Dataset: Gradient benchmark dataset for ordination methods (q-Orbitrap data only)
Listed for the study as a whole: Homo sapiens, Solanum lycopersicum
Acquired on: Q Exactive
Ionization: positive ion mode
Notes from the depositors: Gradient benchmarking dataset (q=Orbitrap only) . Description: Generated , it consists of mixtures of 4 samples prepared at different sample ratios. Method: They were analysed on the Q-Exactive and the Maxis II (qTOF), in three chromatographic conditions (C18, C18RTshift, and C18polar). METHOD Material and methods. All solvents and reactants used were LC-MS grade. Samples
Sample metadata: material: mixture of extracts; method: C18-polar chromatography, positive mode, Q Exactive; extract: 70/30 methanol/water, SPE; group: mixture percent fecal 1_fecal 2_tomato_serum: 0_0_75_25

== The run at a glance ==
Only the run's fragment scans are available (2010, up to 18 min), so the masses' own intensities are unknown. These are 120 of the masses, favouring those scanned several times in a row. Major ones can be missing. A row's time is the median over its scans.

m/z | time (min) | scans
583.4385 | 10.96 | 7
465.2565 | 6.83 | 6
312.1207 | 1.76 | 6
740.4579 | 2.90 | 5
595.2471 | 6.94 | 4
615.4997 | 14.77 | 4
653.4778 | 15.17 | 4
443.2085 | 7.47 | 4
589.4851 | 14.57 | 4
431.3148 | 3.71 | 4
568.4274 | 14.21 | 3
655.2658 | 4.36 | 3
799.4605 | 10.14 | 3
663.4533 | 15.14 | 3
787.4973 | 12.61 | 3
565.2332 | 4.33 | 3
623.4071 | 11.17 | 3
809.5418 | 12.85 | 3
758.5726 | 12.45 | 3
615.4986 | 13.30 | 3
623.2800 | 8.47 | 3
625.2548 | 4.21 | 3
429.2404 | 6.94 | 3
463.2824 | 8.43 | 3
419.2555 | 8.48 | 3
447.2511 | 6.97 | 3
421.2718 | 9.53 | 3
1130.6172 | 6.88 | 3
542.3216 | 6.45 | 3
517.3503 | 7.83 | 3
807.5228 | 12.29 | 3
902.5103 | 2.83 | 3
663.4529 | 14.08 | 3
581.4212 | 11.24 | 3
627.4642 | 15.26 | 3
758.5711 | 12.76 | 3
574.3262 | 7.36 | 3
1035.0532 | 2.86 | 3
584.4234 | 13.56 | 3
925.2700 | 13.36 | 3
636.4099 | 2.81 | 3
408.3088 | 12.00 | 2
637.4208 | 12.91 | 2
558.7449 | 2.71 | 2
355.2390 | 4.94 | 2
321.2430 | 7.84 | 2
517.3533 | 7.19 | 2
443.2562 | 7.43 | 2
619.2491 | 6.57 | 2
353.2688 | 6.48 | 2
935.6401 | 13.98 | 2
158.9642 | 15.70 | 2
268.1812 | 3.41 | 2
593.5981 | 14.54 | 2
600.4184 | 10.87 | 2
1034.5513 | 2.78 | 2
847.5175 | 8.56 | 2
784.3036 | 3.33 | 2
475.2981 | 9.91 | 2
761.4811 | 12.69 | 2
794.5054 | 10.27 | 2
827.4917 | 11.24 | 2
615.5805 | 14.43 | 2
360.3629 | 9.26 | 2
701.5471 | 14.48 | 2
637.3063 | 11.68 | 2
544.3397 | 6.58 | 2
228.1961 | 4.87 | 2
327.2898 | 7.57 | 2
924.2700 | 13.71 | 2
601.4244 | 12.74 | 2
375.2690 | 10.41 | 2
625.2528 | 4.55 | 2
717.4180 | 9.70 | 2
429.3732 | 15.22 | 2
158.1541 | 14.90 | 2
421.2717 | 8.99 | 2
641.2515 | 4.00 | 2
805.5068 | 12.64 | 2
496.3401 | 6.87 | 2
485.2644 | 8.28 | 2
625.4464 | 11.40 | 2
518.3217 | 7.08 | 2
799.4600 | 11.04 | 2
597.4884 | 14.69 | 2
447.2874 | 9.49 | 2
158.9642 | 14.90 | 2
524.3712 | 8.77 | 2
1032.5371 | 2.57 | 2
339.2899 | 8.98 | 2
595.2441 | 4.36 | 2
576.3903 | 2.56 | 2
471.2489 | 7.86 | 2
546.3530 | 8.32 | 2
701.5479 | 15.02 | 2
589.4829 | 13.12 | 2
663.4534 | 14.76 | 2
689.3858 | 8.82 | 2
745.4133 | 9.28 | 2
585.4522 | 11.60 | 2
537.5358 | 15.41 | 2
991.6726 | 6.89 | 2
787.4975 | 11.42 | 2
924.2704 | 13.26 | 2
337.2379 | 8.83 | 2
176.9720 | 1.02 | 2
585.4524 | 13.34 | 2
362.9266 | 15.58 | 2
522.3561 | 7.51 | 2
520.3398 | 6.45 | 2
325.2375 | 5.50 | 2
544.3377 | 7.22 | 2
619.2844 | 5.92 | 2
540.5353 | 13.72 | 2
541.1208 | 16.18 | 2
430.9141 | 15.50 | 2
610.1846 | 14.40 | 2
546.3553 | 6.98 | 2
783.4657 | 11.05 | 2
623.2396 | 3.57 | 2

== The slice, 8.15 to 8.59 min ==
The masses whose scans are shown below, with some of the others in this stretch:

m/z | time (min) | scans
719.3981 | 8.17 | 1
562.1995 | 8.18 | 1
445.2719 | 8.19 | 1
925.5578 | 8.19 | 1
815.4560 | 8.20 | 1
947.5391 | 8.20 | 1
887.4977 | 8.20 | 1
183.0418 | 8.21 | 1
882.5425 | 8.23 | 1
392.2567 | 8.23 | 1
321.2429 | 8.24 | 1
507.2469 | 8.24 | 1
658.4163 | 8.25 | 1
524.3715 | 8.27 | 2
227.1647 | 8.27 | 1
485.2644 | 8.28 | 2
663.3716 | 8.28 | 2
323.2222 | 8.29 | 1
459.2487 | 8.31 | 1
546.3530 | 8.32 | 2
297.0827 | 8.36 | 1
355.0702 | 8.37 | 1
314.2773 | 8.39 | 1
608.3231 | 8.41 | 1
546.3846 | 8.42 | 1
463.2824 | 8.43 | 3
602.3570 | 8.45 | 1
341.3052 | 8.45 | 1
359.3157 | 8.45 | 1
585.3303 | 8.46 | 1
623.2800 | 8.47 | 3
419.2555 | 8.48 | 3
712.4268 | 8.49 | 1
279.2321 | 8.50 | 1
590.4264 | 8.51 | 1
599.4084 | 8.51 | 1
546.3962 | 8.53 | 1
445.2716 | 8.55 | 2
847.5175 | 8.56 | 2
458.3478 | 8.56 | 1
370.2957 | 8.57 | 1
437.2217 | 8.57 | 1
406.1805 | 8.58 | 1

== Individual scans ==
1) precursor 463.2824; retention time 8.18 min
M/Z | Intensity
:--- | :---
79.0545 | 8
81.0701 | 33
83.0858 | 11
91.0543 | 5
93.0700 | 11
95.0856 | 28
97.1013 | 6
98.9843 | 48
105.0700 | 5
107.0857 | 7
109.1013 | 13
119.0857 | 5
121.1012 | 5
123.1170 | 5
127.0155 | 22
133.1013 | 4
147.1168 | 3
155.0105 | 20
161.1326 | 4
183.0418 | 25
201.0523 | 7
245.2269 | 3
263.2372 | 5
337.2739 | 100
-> [M+H]+ of C23H43O7P; a weak lead is CCCCCC=CCC=CCCCCCCCC(=O)OCC(O)COP(=O)(O)OCC or something close to it. Estimated probability 0.52.
Peak formulas, by exact mass:
337.2739 C21H37O3+
263.2372 C18H31O+
201.0523 C5H14O6P+
183.0418 C5H12O5P+
155.0105 C3H8O5P+
133.1013 C10H13+
127.0155 C2H8O4P+
123.1170 C9H15+
119.0857 C9H11+
109.1013 C8H13+
107.0857 C8H11+
105.0700 C8H9+
98.9843 H4O4P+
97.1013 C7H13+
95.0856 C7H11+
93.0700 C7H9+
91.0543 C7H7+
83.0858 C6H11+
81.0701 C6H9+
79.0545 C6H7+
Chance of each structure for C23H43O7P [M+H]+:
0.41 CCCCCC=CCC=CCCCCCCCC(=O)OCC(O)COP(=O)(O)OCC
0.03 CCCCCC=CCC=CCCCCCCCC(=O)OC(CO)COP(=O)(O)OCC (in silico)
0.56 something else

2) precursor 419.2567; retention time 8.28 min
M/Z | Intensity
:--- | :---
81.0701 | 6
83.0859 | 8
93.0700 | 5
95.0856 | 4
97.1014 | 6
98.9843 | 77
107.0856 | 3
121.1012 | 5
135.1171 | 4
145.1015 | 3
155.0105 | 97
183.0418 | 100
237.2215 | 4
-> Candidate ion formulas, none certain: C21H40O6P+ 0.49. Fragments with one fitting formula: 97.1014 C7H13+, 83.0859 C6H11+, 81.0701 C6H9+.

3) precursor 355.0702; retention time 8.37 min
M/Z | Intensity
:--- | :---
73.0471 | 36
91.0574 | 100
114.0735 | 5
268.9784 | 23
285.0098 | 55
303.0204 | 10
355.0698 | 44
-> Likely siloxane background ion. Estimated probability 0.95.

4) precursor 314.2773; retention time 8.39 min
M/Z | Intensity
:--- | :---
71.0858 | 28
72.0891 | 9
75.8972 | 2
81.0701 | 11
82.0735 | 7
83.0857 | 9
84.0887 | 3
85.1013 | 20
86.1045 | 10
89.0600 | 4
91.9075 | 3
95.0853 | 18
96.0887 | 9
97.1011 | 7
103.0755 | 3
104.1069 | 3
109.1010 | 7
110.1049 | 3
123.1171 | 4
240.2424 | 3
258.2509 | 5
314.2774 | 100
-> Fragments with one fitting formula: 109.1010 C8H13+, 104.1069 C5H14NO+, 103.0755 C5H11O2+, 97.1011 C7H13+, 95.0853 C7H11+, 89.0600 C4H9O2+, 85.1013 C6H13+, 83.0857 C6H11+, 81.0701 C6H9+, 71.0858 C5H11+. Possible markers: 89.0600 (polyethylene glycol unit).

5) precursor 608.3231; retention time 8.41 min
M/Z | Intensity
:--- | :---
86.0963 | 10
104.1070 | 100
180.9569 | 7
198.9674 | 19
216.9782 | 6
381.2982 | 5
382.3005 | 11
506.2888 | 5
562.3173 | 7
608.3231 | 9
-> Candidate ion formulas, none certain: C30H51NNaO8S+ 0.31. Fragments with one fitting formula: 104.1070 C5H14NO+, 86.0963 C5H12N+. Possible markers: 104.1070 (choline).

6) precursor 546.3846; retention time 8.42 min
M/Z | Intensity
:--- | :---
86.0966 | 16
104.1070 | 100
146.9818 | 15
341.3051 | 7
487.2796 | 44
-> Fragments with one fitting formula: 104.1070 C5H14NO+, 86.0966 C5H12N+. Possible markers: 104.1070 (choline), 86.0966 (leucine or isoleucine immonium).

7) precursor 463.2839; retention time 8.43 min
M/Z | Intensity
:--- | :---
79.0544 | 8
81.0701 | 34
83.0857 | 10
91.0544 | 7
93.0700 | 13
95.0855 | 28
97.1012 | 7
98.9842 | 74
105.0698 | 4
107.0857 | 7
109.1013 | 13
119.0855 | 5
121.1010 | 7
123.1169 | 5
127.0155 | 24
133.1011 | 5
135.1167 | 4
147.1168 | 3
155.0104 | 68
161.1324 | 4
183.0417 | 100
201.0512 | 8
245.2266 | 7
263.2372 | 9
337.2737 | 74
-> [M+H]+ of C23H43O7P; a weak lead is CCCCCC=CCC=CCCCCCCCC(=O)OCC(O)COP(=O)(O)OCC or something close to it. Estimated probability 0.52. Class: Glycerophospholipids.
Peak formulas, by exact mass:
337.2737 C21H37O3+
263.2372 C18H31O+
245.2266 C18H29+
183.0417 C5H12O5P+
155.0104 C3H8O5P+
133.1011 C10H13+
127.0155 C2H8O4P+
123.1169 C9H15+
119.0855 C9H11+
109.1013 C8H13+
107.0857 C8H11+
105.0698 C8H9+
98.9842 H4O4P+
97.1012 C7H13+
95.0855 C7H11+
93.0700 C7H9+
91.0544 C7H7+
83.0857 C6H11+
81.0701 C6H9+
79.0544 C6H7+
Chance of each structure for C23H43O7P [M+H]+:
0.42 CCCCCC=CCC=CCCCCCCCC(=O)OCC(O)COP(=O)(O)OCC
0.03 CCCCCC=CCC=CCCCCCCCC(=O)OC(CO)COP(=O)(O)OCC (in silico)
0.55 something else

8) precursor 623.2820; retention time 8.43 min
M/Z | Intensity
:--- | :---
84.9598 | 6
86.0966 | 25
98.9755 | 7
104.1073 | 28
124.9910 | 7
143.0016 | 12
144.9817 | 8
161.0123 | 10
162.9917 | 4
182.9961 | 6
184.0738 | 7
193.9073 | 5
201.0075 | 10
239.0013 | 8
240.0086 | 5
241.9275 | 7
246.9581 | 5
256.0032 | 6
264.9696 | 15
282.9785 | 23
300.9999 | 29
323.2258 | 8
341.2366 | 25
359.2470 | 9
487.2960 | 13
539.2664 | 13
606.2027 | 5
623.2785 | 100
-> Fragments with one fitting formula: 104.1073 C5H14NO+, 86.0966 C5H12N+. Possible markers: 104.1073 (choline).

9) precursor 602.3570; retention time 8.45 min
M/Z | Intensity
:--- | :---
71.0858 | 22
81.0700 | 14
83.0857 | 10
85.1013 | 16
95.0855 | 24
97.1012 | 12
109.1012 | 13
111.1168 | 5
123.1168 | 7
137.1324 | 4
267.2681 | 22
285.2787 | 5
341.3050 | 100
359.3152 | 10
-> Probably SQMG 18:0, C27H52O11S, as [M+NH4]+. Estimated probability 0.85.
Peak formulas, by exact mass:
359.3152 C21H43O4+
341.3050 C21H41O3+
285.2787 C18H37O2+
267.2681 C18H35O+
123.1168 C9H15+
111.1168 C8H15+
109.1012 C8H13+
97.1012 C7H13+
95.0855 C7H11+
85.1013 C6H13+
83.0857 C6H11+
81.0700 C6H9+
71.0858 C5H11+

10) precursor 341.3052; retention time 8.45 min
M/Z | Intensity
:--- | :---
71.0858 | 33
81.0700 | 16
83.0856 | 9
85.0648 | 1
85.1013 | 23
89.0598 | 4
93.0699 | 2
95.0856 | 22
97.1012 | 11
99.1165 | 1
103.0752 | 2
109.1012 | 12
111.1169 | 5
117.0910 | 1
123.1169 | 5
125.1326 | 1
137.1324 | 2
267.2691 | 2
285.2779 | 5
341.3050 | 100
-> Composition C21H41O3+; not identified further. Estimated probability 1.00. Class: Glycerolipids.
Peak formulas, by exact mass:
341.3050 C21H41O3+ (precursor)
267.2691 C18H35O+
137.1324 C10H17+
123.1169 C9H15+
111.1169 C8H15+
109.1012 C8H13+
103.0752 C5H11O2+
97.1012 C7H13+
95.0856 C7H11+
93.0699 C7H9+
85.1013 C6H13+
83.0856 C6H11+
81.0700 C6H9+
71.0858 C5H11+

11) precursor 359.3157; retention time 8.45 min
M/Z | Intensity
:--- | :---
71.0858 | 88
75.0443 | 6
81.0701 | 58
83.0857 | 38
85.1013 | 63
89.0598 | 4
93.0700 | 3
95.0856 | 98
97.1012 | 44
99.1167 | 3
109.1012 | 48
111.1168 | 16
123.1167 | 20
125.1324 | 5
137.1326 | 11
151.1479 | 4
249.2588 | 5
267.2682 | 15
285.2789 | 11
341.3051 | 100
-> C21H42O4, [M+H]+: MG 18:0 or an isomer (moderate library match).
Peak formulas, by exact mass:
341.3051 C21H41O3+
285.2789 C18H37O2+
267.2682 C18H35O+
151.1479 C11H19+
137.1326 C10H17+
125.1324 C9H17+
123.1167 C9H15+
111.1168 C8H15+
109.1012 C8H13+
99.1167 C7H15+
97.1012 C7H13+
95.0856 C7H11+
85.1013 C6H13+
83.0857 C6H11+
81.0701 C6H9+
75.0443 C3H7O2+
71.0858 C5H11+

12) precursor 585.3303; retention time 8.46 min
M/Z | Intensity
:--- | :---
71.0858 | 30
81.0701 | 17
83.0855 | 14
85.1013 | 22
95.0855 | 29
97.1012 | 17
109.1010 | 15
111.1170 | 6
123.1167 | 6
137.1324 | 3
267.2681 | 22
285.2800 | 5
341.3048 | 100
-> Comes out with scan 9, and together they fit one molecule, C27H52O11S, as [M+NH4]+ there and [M+H]+ here. A weak lead: SQMG 18:0, C27H52O11S, [M+H]+. Estimated probability 0.58.
Peak formulas, by exact mass:
341.3048 C21H41O3+
267.2681 C18H35O+
123.1167 C9H15+
111.1170 C8H15+
109.1010 C8H13+
97.1012 C7H13+
95.0855 C7H11+
85.1013 C6H13+
83.0855 C6H11+
81.0701 C6H9+
71.0858 C5H11+

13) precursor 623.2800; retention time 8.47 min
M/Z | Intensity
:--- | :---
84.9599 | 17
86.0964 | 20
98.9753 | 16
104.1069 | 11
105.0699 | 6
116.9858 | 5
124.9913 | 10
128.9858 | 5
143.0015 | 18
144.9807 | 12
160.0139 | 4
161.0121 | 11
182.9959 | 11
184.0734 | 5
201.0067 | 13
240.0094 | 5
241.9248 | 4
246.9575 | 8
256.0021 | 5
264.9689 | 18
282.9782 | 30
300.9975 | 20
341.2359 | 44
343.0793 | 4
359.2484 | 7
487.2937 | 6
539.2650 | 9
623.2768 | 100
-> Fragments with one fitting formula: 105.0699 C8H9+, 104.1069 C5H14NO+, 86.0964 C5H12N+. Possible markers: 104.1069 (choline).

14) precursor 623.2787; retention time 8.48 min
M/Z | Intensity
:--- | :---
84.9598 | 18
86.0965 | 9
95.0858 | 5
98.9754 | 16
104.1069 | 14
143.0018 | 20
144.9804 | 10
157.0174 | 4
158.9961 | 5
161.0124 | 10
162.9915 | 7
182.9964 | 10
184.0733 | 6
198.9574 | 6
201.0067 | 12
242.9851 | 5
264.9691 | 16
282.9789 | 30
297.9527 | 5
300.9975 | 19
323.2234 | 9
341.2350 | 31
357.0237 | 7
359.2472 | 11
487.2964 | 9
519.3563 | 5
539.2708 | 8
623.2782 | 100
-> Fragments with one fitting formula: 104.1069 C5H14NO+, 95.0858 C7H11+, 86.0965 C5H12N+. Possible markers: 104.1069 (choline).

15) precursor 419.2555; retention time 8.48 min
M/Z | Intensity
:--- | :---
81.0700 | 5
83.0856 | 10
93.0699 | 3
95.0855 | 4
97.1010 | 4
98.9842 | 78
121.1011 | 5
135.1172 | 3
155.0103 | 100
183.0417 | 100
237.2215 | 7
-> Candidate ion formulas, none certain: C21H40O6P+ 0.52. Top candidate: [M+H]+ of C21H39O6P. Assuming C21H40O6P+: fragments: 237.2215 C16H29O+, 183.0417 C5H12O5P+, 155.0103 C3H8O5P+, 98.9842 H4O4P+, 97.1010 C7H13+, 83.0856 C6H11+, 81.0700 C6H9+.

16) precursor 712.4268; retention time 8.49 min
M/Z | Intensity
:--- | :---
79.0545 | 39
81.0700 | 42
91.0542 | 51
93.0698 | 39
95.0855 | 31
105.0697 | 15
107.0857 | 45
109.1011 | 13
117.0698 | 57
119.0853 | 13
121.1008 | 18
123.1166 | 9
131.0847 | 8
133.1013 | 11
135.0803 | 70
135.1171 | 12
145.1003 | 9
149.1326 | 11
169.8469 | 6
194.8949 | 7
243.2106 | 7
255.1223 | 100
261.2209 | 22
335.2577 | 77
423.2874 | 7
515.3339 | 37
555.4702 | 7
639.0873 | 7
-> Ion C37H62NO12+, likely [M+NH4]+ of C37H58O12; structure open. Estimated probability 0.91.
Peak formulas, by exact mass:
335.2577 C21H35O3+
261.2209 C18H29O+
255.1223 C13H19O5+
243.2106 C18H27+
149.1326 C11H17+
145.1003 C11H13+
135.1171 C10H15+
135.0803 C9H11O+
133.1013 C10H13+
131.0847 C10H11+
123.1166 C9H15+
119.0853 C9H11+
117.0698 C9H9+
109.1011 C8H13+
107.0857 C8H11+
105.0697 C8H9+
95.0855 C7H11+
93.0698 C7H9+
91.0542 C7H7+
81.0700 C6H9+
79.0545 C6H7+

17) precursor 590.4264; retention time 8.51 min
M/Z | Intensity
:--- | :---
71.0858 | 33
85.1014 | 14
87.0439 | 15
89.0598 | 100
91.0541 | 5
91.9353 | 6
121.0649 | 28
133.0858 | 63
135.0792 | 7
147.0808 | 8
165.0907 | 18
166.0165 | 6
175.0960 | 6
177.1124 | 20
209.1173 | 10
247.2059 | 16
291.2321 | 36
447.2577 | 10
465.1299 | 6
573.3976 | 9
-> [M+NH4]+ of C31H56O9; a weak lead is CCCCCCCCCc1ccc(OCCOCCOCCOCCOCCOCCOCCOCCO)cc1 or something close to it. Estimated probability 0.52.
Peak formulas, by exact mass:
447.2577 C22H39O9+
291.2321 C19H31O2+
247.2059 C17H27O+
209.1173 C12H17O3+
175.0960 C8H15O4+
165.0907 C10H13O2+
147.0808 C10H11O+
121.0649 C8H9O+
91.0541 C7H7+
87.0439 C4H7O2+
85.1014 C6H13+
71.0858 C5H11+
Chance of each structure for C31H56O9 [M+NH4]+:
0.15 CCCCCCCCCc1ccc(OCCOCCOCCOCCOCCOCCOCCOCCO)cc1
0.15 CCCCCCC(C)(C)c1ccc(OCCOCCOCCOCCOCCOCCOCCOCCO)cc1
0.70 something else

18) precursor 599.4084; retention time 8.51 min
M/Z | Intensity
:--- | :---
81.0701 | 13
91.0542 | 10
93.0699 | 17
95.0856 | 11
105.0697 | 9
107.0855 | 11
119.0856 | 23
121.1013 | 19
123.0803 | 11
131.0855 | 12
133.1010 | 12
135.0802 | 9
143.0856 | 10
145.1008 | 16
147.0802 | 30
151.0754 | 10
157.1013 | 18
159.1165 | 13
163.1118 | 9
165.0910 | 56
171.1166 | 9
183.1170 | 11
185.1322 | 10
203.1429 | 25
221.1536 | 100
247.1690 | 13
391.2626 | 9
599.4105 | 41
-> Best ion formula, uncertain: C40H55O4+. Estimated probability 0.81.
Peak formulas, by exact mass:
599.4105 C40H55O4+ (precursor)
391.2626 C27H35O2+
247.1690 C16H23O2+
221.1536 C14H21O2+
203.1429 C14H19O+
185.1322 C14H17+
183.1170 C14H15+
171.1166 C13H15+
165.0910 C10H13O2+
163.1118 C11H15O+
159.1165 C12H15+
157.1013 C12H13+
151.0754 C9H11O2+
147.0802 C10H11O+
145.1008 C11H13+
143.0856 C11H11+
135.0802 C9H11O+
133.1010 C10H13+
131.0855 C10H11+
123.0803 C8H11O+
119.0856 C9H11+
107.0855 C8H11+
105.0697 C8H9+
95.0856 C7H11+
93.0699 C7H9+
91.0542 C7H7+
81.0701 C6H9+

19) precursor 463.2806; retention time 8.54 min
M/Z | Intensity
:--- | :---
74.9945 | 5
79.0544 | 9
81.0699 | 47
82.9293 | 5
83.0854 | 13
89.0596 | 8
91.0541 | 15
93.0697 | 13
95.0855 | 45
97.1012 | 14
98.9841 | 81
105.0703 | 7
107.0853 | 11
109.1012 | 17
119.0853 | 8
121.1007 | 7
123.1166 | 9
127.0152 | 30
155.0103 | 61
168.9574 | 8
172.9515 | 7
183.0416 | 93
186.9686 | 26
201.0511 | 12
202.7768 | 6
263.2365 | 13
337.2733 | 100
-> [M+H]+ of C23H43O7P; a weak lead is CCCCCC=CCC=CCCCCCCCC(=O)OCC(O)COP(=O)(O)OCC or something close to it. Estimated probability 0.52.
Peak formulas, by exact mass:
337.2733 C21H37O3+
263.2365 C18H31O+
183.0416 C5H12O5P+
155.0103 C3H8O5P+
127.0152 C2H8O4P+
123.1166 C9H15+
119.0853 C9H11+
109.1012 C8H13+
107.0853 C8H11+
105.0703 C8H9+
98.9841 H4O4P+
97.1012 C7H13+
95.0855 C7H11+
93.0697 C7H9+
91.0541 C7H7+
89.0596 C4H9O2+
83.0854 C6H11+
81.0699 C6H9+
79.0544 C6H7+
Chance of each structure for C23H43O7P [M+H]+:
0.41 CCCCCC=CCC=CCCCCCCCC(=O)OCC(O)COP(=O)(O)OCC
0.03 CCCCCC=CCC=CCCCCCCCC(=O)OC(CO)COP(=O)(O)OCC (in silico)
0.56 something else

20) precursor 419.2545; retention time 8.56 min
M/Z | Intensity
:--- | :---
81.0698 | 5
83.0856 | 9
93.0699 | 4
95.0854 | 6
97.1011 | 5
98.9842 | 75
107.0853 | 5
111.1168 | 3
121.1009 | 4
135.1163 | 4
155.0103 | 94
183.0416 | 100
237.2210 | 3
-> Candidate ion formulas, none certain: C19H41NaO6P+ 0.15. Fragments with one fitting formula: 95.0854 C7H11+, 83.0856 C6H11+, 81.0698 C6H9+.

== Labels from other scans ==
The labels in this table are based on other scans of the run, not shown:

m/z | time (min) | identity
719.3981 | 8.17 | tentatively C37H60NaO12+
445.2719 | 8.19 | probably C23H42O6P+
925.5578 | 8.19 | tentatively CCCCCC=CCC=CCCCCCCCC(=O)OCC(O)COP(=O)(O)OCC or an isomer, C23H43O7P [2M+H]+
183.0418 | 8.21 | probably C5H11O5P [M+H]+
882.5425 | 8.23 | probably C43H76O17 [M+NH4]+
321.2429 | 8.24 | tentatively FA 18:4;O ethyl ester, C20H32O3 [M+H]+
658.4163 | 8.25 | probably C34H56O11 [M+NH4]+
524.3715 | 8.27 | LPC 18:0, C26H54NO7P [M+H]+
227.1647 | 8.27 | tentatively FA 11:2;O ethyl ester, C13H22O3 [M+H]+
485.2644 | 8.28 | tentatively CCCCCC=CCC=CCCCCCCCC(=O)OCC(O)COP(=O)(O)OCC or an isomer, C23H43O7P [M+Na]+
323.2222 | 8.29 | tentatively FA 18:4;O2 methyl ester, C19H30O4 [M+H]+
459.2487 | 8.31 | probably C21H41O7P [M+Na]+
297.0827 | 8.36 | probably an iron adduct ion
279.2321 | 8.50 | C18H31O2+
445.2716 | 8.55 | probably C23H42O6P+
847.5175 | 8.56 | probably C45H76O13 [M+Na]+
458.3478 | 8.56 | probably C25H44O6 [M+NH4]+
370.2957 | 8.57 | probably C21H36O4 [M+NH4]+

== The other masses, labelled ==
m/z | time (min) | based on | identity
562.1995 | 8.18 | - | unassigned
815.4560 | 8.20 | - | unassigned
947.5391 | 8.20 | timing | probably [2M+Na]+ of the molecule that gives 485.2644 (tentatively CCCCCC=CCC=CCCCCCCCC(=O)OCC(O)COP(=O)(O)OCC or an isomer)
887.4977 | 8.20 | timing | probably [M+Na]+ of the molecule that gives 882.5425 (C43H76O17)
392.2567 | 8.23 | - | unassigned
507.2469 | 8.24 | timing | probably [M+2Na-H]+ of the molecule that gives 485.2644 (tentatively CCCCCC=CCC=CCCCCCCCC(=O)OCC(O)COP(=O)(O)OCC or an isomer)
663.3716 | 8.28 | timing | probably [M+Na]+ of the molecule that gives 658.4163 (C34H56O11)
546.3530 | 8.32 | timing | probably [M+Na]+ of the molecule that gives 524.3715 (LPC 18:0)
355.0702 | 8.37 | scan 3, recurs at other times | probably a siloxane background ion (perhaps background, or a peak's tail)
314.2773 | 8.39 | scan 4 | unassigned
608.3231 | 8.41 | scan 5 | unassigned
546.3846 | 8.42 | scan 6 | unassigned
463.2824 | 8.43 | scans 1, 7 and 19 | tentatively CCCCCC=CCC=CCCCCCCCC(=O)OCC(O)COP(=O)(O)OCC or an isomer, C23H43O7P [M+H]+
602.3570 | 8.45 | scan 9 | likely SQMG 18:0, C27H52O11S [M+NH4]+
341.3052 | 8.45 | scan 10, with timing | probably [M+H-H2O]+ of the molecule that gives 359.3157 (tentatively MG 18:0 or an isomer)
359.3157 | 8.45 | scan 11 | tentatively MG 18:0 or an isomer, C21H42O4 [M+H]+
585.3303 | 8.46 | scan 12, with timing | probably [M+H]+ of the molecule that gives 602.3570 (likely SQMG 18:0)
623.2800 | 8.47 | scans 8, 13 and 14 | unassigned
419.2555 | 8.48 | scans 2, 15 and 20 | unassigned
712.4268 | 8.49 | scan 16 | probably C37H58O12 [M+NH4]+
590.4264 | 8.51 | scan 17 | tentatively CCCCCCCCCc1ccc(OCCOCCOCCOCCOCCOCCOCCOCCO)cc1 or an isomer, C31H56O9 [M+NH4]+, usually a lab contaminant
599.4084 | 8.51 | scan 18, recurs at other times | tentatively C40H55O4+ (perhaps background, or a peak's tail)
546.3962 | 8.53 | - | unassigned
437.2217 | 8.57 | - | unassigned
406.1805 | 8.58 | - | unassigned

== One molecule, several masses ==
- At 8.23 min, 2 masses probably come from one molecule, C43H76O17: 882.5425 [M+NH4]+ and 887.4977 [M+Na]+.
- At 8.25 min, 2 masses probably come from one molecule, C34H56O11: 658.4163 [M+NH4]+ and 663.3716 [M+Na]+.
- At 8.27 min, 2 masses probably come from one molecule, LPC 18:0 (C26H54NO7P): 524.3715 [M+H]+ and 546.3530 [M+Na]+.
- At 8.28 min, 3 masses probably come from one molecule, tentatively CCCCCC=CCC=CCCCCCCCC(=O)OCC(O)COP(=O)(O)OCC or an isomer (C23H43O7P): 485.2644 [M+Na]+, 507.2469 [M+2Na-H]+ and 947.5391 [2M+Na]+.
- At 8.45 min, 2 masses probably come from one molecule, likely SQMG 18:0 (C27H52O11S): 602.3570 [M+NH4]+ and 585.3303 [M+H]+.
- At 8.45 min, 2 masses probably come from one molecule, tentatively MG 18:0 or an isomer (C21H42O4): 359.3157 [M+H]+ and 341.3052 [M+H-H2O]+.